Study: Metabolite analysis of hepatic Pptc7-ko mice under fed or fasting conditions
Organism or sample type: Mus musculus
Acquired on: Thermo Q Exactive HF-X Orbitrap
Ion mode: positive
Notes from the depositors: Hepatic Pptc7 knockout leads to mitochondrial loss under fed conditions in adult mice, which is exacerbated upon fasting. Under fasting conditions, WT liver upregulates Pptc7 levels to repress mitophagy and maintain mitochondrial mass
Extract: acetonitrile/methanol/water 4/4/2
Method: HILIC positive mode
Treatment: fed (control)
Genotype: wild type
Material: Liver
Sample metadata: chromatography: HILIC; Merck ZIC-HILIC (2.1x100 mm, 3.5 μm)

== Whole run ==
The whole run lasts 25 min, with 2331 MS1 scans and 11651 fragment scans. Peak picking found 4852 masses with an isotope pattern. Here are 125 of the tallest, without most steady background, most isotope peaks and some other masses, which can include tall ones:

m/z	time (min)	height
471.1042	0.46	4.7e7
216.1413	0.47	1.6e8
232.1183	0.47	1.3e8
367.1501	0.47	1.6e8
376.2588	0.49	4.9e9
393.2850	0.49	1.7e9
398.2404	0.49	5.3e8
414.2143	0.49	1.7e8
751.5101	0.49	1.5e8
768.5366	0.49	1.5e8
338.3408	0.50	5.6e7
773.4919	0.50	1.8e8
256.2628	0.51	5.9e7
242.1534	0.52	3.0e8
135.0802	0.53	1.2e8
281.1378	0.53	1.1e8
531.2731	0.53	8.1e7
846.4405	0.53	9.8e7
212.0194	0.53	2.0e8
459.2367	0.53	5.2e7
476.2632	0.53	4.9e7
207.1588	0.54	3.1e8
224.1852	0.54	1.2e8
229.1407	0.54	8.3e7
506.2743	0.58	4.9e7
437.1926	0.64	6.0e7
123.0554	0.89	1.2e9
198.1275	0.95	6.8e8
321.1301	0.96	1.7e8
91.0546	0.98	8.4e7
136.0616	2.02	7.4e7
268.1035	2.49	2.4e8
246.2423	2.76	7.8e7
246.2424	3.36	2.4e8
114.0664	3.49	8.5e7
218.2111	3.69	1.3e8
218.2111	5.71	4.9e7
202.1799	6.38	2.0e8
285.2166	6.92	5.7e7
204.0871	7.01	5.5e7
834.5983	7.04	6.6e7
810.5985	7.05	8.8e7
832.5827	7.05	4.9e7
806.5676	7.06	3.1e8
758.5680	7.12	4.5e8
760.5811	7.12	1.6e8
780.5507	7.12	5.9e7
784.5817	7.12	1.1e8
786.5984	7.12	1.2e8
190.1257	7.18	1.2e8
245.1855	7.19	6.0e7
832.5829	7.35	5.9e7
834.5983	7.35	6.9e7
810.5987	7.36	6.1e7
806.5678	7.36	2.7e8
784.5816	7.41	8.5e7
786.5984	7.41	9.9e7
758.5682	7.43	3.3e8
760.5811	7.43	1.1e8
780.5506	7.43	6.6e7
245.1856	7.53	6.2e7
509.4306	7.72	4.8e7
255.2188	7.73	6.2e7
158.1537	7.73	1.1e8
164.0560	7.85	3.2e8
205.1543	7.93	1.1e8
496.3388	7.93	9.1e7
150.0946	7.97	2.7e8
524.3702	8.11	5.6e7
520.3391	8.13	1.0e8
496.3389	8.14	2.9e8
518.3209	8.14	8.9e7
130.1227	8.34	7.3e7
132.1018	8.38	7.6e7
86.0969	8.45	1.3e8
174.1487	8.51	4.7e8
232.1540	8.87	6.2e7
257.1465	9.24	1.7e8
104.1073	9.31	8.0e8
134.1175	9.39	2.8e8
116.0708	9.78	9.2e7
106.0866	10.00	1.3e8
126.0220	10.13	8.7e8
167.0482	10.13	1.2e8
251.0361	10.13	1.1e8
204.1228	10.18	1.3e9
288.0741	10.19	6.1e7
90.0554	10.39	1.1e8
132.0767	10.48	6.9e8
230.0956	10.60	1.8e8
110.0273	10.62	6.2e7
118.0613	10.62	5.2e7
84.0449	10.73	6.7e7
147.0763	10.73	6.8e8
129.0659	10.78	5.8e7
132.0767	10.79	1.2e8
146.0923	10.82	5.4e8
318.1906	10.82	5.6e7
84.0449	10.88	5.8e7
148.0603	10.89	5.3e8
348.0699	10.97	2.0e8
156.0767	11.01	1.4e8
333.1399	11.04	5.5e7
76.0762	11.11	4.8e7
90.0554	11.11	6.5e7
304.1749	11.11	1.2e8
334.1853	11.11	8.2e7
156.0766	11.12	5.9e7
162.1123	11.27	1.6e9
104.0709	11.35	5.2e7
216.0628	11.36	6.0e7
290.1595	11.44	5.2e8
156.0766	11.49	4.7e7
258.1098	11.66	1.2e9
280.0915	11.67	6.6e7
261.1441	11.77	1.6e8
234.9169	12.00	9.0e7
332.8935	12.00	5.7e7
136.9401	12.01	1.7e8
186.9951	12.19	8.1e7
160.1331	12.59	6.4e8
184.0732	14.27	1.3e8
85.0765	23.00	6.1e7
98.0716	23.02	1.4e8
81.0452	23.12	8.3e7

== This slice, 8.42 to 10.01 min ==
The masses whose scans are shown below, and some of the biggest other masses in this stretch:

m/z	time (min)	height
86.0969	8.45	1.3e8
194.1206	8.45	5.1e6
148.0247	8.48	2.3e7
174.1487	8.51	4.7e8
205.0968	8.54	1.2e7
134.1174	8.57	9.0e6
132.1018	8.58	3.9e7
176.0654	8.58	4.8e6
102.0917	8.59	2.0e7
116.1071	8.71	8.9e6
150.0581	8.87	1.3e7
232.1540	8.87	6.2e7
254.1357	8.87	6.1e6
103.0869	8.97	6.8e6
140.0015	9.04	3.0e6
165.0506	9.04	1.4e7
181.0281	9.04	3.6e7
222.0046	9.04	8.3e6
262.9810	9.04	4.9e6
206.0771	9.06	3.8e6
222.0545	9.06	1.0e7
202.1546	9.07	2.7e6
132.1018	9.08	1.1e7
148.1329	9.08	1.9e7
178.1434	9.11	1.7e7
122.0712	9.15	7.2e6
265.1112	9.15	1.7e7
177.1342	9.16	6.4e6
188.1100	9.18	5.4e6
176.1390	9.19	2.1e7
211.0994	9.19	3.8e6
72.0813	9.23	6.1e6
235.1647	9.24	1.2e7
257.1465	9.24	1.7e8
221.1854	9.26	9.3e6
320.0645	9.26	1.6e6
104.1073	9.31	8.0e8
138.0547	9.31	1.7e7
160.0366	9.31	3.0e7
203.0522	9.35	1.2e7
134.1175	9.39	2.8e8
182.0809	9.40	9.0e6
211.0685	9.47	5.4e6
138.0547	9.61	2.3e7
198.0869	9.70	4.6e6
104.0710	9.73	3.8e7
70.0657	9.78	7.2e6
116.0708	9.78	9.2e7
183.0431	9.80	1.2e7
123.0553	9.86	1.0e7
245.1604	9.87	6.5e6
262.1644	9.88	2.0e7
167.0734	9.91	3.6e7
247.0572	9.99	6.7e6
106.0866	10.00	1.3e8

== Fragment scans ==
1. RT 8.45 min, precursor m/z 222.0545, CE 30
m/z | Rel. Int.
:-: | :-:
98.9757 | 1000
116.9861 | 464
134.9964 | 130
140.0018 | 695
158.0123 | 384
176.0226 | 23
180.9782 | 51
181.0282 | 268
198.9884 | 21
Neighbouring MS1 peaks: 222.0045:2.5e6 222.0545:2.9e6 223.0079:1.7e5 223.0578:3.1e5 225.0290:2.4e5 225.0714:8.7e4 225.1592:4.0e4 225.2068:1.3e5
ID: Likely calcium adduct ion: CaC8H12N3O2+. Estimated probability 0.70.

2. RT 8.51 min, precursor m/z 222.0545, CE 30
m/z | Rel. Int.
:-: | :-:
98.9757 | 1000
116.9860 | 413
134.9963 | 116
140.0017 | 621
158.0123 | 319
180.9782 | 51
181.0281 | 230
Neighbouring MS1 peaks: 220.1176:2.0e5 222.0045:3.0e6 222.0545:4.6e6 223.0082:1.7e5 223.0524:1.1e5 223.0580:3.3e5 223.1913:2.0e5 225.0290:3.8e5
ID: Likely calcium adduct ion: CaC8H12N3O2+. Estimated probability 0.70.

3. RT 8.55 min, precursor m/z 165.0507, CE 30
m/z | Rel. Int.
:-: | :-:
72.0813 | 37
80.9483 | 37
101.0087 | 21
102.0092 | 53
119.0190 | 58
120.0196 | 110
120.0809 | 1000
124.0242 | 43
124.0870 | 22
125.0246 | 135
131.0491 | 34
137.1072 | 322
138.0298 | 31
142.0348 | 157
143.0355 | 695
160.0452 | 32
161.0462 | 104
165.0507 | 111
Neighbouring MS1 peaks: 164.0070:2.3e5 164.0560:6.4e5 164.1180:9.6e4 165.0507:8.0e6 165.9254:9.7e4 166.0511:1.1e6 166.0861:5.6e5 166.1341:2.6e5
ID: Best ion formula, uncertain: C5H13N2S2+. Another ion of the same compound would help confirm this. Much of the strong signal is not assigned to this ion.

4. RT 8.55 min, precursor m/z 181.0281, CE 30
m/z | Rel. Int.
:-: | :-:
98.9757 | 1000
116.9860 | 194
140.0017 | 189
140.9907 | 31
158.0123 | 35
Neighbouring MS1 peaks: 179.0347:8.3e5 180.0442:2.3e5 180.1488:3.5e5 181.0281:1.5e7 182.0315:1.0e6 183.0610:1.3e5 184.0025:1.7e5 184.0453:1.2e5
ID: Likely calcium adduct ion: CaC6H9N2O2+. Estimated probability 0.89.

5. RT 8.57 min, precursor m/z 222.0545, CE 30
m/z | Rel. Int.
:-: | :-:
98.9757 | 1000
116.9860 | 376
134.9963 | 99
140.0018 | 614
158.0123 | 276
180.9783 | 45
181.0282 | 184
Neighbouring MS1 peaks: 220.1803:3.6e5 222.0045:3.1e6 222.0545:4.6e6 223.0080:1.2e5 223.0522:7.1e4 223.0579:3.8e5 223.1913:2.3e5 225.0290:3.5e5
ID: Likely calcium adduct ion: CaC8H12N3O2+. Estimated probability 0.70.

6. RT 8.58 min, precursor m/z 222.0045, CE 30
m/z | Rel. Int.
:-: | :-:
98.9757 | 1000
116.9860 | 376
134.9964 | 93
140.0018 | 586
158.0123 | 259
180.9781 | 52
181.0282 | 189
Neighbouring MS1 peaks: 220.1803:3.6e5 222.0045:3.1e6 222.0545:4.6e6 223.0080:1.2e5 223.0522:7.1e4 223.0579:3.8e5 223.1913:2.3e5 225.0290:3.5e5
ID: Likely calcium adduct ion: CaC6H9NO4Na+. Estimated probability 0.94. The spectrum may be mixed.

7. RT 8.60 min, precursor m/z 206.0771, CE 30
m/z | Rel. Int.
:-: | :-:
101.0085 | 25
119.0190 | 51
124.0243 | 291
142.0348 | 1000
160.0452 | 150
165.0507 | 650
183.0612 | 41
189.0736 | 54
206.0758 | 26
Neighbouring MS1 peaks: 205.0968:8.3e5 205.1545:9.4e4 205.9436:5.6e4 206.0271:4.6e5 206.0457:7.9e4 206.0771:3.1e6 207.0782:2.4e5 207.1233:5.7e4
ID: Likely magnesium adduct ion: MgC8H12N3O2+. Estimated probability 0.76.

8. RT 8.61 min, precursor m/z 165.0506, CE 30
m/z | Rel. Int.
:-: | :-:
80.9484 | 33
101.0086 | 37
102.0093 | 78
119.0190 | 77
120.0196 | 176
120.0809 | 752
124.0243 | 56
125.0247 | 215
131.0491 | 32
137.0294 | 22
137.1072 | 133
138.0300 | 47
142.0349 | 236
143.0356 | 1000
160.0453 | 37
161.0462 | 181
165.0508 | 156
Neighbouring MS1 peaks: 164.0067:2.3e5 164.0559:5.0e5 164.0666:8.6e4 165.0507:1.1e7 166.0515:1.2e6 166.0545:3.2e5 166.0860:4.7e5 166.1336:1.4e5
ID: Best ion formula, uncertain: C5H13N2S2+. Another ion of the same compound would help confirm this. Much of the strong signal is not assigned to this ion.

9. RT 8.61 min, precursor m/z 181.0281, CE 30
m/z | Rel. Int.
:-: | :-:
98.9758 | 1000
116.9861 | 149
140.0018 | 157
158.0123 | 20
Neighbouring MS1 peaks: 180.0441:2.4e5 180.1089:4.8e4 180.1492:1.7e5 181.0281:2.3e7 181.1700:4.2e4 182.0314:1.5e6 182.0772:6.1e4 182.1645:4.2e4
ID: Likely calcium adduct ion: CaC6H9N2O2+. Estimated probability 0.89.

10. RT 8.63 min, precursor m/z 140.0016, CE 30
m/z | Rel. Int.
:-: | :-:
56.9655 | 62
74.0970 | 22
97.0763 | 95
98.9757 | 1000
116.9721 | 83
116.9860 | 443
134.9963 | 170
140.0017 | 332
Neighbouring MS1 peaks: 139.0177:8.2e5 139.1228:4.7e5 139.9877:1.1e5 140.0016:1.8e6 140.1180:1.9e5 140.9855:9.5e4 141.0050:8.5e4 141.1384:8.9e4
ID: Reads as inorganic or metal-containing ion. Estimated probability 0.80.

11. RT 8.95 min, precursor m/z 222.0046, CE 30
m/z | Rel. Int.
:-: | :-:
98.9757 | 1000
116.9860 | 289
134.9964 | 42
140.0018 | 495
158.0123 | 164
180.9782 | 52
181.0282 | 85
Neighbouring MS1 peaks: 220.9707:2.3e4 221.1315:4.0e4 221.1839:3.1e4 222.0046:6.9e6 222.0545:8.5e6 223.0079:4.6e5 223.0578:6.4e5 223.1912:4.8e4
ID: Likely calcium adduct ion: CaC5H10O7+. Estimated probability 0.91. The spectrum may be mixed.

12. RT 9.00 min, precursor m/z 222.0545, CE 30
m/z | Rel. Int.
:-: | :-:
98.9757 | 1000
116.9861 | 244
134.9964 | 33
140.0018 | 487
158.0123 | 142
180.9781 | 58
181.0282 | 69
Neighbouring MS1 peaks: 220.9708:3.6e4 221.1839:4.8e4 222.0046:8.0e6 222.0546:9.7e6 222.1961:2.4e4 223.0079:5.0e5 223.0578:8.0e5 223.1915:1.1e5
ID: Likely calcium adduct ion: CaC8H12N3O2+. Estimated probability 0.70.

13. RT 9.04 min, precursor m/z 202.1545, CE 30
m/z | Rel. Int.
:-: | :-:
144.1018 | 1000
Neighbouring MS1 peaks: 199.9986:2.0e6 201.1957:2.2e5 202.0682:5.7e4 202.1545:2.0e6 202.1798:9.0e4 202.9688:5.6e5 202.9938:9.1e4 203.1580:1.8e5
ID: Ion formula C9H20N3O2+; adduct and structure open. Estimated probability 0.95.
Peak assignments: 144.1018 C7H14NO2+

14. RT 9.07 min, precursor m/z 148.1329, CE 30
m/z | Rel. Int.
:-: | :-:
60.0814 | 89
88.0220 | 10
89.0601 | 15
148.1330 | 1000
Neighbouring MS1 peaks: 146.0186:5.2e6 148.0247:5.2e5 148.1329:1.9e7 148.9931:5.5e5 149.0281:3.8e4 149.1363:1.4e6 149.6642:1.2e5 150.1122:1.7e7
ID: Ion formula C7H18NO2+; adduct and structure open. Estimated probability 1.00. Class: Organonitrogen compounds.
Structure candidates for C7H18NO2 [M]+, most likely first: 0.14 2-(2-hydroxyethoxy)ethyl-trimethylazanium, C[N+](C)(C)CCOCCO; 0.08 CC(O)C(O)C[N+](C)(C)C (in silico); 0.05 2,4-dihydroxybutyl(trimethyl)azanium, C[N+](C)(C)CC(O)CCO; 0.73 something else
Peak assignments: 60.0814 C3H10N+; 148.1330 C7H18NO2+ precursor

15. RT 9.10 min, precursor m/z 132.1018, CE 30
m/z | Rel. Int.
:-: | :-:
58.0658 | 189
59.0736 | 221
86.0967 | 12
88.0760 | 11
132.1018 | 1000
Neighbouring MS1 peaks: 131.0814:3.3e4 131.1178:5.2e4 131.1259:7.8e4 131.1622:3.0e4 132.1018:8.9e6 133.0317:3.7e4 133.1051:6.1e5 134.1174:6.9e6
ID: Ion formula C6H14NO2+; adduct and structure open. Estimated probability 1.00.
Peak assignments: 58.0658 C3H8N+; 86.0967 C5H12N+; 88.0760 C4H10NO+; 132.1018 C6H14NO2+ precursor

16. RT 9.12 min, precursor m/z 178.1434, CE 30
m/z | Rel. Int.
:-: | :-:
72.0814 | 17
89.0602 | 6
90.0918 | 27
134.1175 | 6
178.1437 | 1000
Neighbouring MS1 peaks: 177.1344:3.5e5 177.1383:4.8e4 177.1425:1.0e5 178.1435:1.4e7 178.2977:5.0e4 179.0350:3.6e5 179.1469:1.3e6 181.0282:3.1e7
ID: Likely 2-(2-hydroxyethoxy)ethyl-(2-hydroxyethyl)-dimethylazanium, C[N+](C)(CCO)CCOCCO (C8H20NO3, [M]+). Estimated probability 0.72.
Structure candidates for C8H20NO3 [M]+, most likely first: 0.72 2-(2-hydroxyethoxy)ethyl-(2-hydroxyethyl)-dimethylazanium, C[N+](C)(CCO)CCOCCO; 0.28 something else
Peak assignments: 72.0814 C4H10N+; 89.0602 C4H9O2+ (*CCOCCO); 90.0918 C4H12NO+; 134.1175 C6H16NO2+; 178.1437 C8H20NO3+ precursor

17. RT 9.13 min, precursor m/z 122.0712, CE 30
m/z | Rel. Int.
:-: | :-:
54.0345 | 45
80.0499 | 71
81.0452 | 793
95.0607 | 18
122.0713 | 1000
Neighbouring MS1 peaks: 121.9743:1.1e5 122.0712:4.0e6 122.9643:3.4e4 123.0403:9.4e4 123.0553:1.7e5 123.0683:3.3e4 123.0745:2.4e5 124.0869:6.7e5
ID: Ion formula C6H8N3+; adduct and structure open. Estimated probability 1.00.
Peak assignments: 54.0345 C3H4N+; 80.0499 C5H6N+; 81.0452 C4H5N2+; 122.0713 C6H8N3+ precursor

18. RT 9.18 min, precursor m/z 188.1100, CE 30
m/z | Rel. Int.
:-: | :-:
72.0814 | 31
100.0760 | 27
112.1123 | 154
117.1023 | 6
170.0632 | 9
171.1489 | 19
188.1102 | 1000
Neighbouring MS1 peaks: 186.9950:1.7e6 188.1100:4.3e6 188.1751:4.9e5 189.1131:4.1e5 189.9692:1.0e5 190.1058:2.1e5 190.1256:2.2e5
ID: Best ion formula, uncertain: C9H18NOS+. Estimated probability 0.76.
Peak assignments: 72.0814 C4H10N+; 100.0760 C5H10NO+; 112.1123 C7H14N+; 188.1102 C9H18NOS+ precursor

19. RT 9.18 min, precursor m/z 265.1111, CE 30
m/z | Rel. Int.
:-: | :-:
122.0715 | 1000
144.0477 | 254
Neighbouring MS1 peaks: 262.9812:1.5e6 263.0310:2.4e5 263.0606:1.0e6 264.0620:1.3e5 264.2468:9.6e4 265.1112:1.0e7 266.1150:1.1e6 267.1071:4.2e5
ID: Ion formula C12H17N4OS+; adduct and structure open. Estimated probability 1.00. Class: Diazines.
Peak assignments: 122.0715 C6H8N3+; 144.0477 C6H10NOS+

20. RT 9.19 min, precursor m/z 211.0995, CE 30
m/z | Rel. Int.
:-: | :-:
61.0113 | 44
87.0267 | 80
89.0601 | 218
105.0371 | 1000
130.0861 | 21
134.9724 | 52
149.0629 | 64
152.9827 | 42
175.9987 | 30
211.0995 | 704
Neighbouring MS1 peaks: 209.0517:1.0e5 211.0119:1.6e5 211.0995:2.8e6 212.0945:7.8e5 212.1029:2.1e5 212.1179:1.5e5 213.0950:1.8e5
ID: C8H19O4S+; most likely C8H18O4S as [M+H]+. No structure assigned. Estimated probability 0.96.
Structure candidates for C8H18O4S [M+H]+, most likely first: 0.39 2-[2-[2-(2-hydroxyethylsulfanyl)ethoxy]ethoxy]ethanol, OCCOCCOCCSCCO; 0.06 [O-]CC[S+](CCO)CCOCCO (in silico); 0.55 something else
Peak assignments: 61.0113 C2H5S+; 87.0267 C4H7S+; 89.0601 C4H9O2+; 105.0371 C4H9OS+; 149.0629 C6H13O2S+; 211.0995 C8H19O4S+ precursor

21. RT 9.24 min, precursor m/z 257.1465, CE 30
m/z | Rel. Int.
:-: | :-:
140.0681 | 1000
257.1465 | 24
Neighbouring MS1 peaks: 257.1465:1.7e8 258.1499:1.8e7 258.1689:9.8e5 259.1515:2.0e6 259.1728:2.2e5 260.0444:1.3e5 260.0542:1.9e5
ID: Ion formula C10H22N2NaO4+; adduct and structure open. Estimated probability 0.96. Class: Carboxylic acids and derivatives.
Peak assignments: 140.0681 C5H11NNaO2+; 257.1465 C10H22N2NaO4+ precursor

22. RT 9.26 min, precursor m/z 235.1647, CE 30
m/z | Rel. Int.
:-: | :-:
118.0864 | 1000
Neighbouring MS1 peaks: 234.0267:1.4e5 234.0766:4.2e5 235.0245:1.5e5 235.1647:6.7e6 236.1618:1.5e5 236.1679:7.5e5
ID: Ion formula C10H23N2O4+; adduct and structure open. Estimated probability 0.99. Class: Carboxylic acids and derivatives.
Peak assignments: 118.0864 C5H12NO2+

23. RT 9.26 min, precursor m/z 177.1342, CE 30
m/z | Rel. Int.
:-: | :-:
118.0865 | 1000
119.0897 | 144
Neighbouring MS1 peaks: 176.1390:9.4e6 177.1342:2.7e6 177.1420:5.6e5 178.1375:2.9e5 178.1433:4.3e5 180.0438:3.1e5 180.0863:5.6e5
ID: Ion formula C6H17N4O2+; adduct and structure open. Estimated probability 0.97.
Peak assignments: 118.0865 C5H12NO2+

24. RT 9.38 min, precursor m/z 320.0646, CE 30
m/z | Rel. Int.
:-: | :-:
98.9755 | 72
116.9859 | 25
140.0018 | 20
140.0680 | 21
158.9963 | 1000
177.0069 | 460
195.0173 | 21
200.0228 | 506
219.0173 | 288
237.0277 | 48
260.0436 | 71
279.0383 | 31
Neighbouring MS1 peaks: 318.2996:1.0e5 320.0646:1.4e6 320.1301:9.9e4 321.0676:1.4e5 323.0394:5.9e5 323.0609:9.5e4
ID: Reads as metal adduct ion. Estimated probability 0.51.

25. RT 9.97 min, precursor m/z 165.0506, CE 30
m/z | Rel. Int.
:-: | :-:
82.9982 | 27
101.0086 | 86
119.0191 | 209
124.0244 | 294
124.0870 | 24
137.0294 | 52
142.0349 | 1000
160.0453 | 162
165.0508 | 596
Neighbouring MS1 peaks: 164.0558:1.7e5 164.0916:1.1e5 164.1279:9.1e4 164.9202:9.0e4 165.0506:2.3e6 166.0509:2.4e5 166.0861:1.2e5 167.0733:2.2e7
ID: Likely magnesium adduct ion: MgC6H9N2O2+. Estimated probability 0.94.

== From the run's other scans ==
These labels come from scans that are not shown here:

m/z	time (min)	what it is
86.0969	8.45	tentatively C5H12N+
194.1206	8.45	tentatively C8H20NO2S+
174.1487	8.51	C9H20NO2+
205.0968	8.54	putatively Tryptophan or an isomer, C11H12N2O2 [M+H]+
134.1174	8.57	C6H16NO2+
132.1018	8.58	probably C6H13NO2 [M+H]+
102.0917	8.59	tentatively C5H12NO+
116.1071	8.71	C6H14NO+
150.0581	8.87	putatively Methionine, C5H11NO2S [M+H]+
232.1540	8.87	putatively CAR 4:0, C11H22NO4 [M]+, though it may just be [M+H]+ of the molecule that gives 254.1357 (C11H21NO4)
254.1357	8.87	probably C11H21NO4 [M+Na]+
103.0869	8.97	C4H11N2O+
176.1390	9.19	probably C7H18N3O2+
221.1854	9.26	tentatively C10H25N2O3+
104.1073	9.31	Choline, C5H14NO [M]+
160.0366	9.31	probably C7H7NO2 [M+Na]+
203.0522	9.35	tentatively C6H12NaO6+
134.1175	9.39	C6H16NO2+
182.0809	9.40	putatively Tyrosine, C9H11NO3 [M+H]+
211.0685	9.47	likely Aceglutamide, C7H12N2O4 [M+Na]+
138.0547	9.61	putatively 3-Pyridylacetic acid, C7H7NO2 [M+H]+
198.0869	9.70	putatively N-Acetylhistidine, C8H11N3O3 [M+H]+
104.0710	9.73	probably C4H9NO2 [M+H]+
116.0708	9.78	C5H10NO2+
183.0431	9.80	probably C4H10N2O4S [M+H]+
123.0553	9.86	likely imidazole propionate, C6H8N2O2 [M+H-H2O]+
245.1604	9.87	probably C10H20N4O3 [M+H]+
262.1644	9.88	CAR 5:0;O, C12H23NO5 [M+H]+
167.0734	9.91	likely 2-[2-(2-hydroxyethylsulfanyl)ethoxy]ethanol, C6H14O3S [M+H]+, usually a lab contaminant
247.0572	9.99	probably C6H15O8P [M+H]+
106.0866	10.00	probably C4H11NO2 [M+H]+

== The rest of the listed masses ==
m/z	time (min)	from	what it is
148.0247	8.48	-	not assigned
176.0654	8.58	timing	probably [M+2Na-H]+ of the molecule that gives 132.1018 (C6H13NO2)
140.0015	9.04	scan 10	probably an inorganic or metal-containing ion
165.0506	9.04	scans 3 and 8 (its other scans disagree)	tentatively C5H13N2S2+ (the spectrum may be mixed)
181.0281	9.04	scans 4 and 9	probably a calcium adduct ion
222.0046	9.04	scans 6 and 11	probably a calcium adduct ion
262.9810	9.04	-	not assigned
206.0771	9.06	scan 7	probably a magnesium adduct ion
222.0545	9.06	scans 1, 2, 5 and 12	probably a calcium adduct ion
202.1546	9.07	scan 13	C9H20N3O2+
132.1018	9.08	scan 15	C6H14NO2+
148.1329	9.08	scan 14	C7H18NO2+
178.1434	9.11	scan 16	likely 2-(2-hydroxyethoxy)ethyl-(2-hydroxyethyl)-dimethylazanium, C8H20NO3 [M]+
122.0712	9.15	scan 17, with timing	C6H8N3+, probably an in-source fragment of the molecule that gives 265.1112 (C12H17N4OS+)
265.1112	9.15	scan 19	C12H17N4OS+
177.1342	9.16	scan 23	C6H17N4O2+
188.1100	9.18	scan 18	tentatively C9H18NOS+
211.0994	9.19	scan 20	probably C8H18O4S [M+H]+
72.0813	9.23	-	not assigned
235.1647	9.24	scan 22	C10H23N2O4+
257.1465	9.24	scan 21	C10H22N2NaO4+
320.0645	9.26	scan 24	probably a metal adduct ion
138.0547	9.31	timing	probably [M+H]+ of the molecule that gives 160.0366 (C7H7NO2)
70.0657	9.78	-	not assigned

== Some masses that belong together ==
- At 8.58 min, 2 masses probably come from one molecule, C6H13NO2: 132.1018 [M+H]+ and 176.0654 [M+2Na-H]+.
- At 9.31 min, 2 masses probably come from one molecule, C7H7NO2: 160.0366 [M+Na]+ and 138.0547 [M+H]+.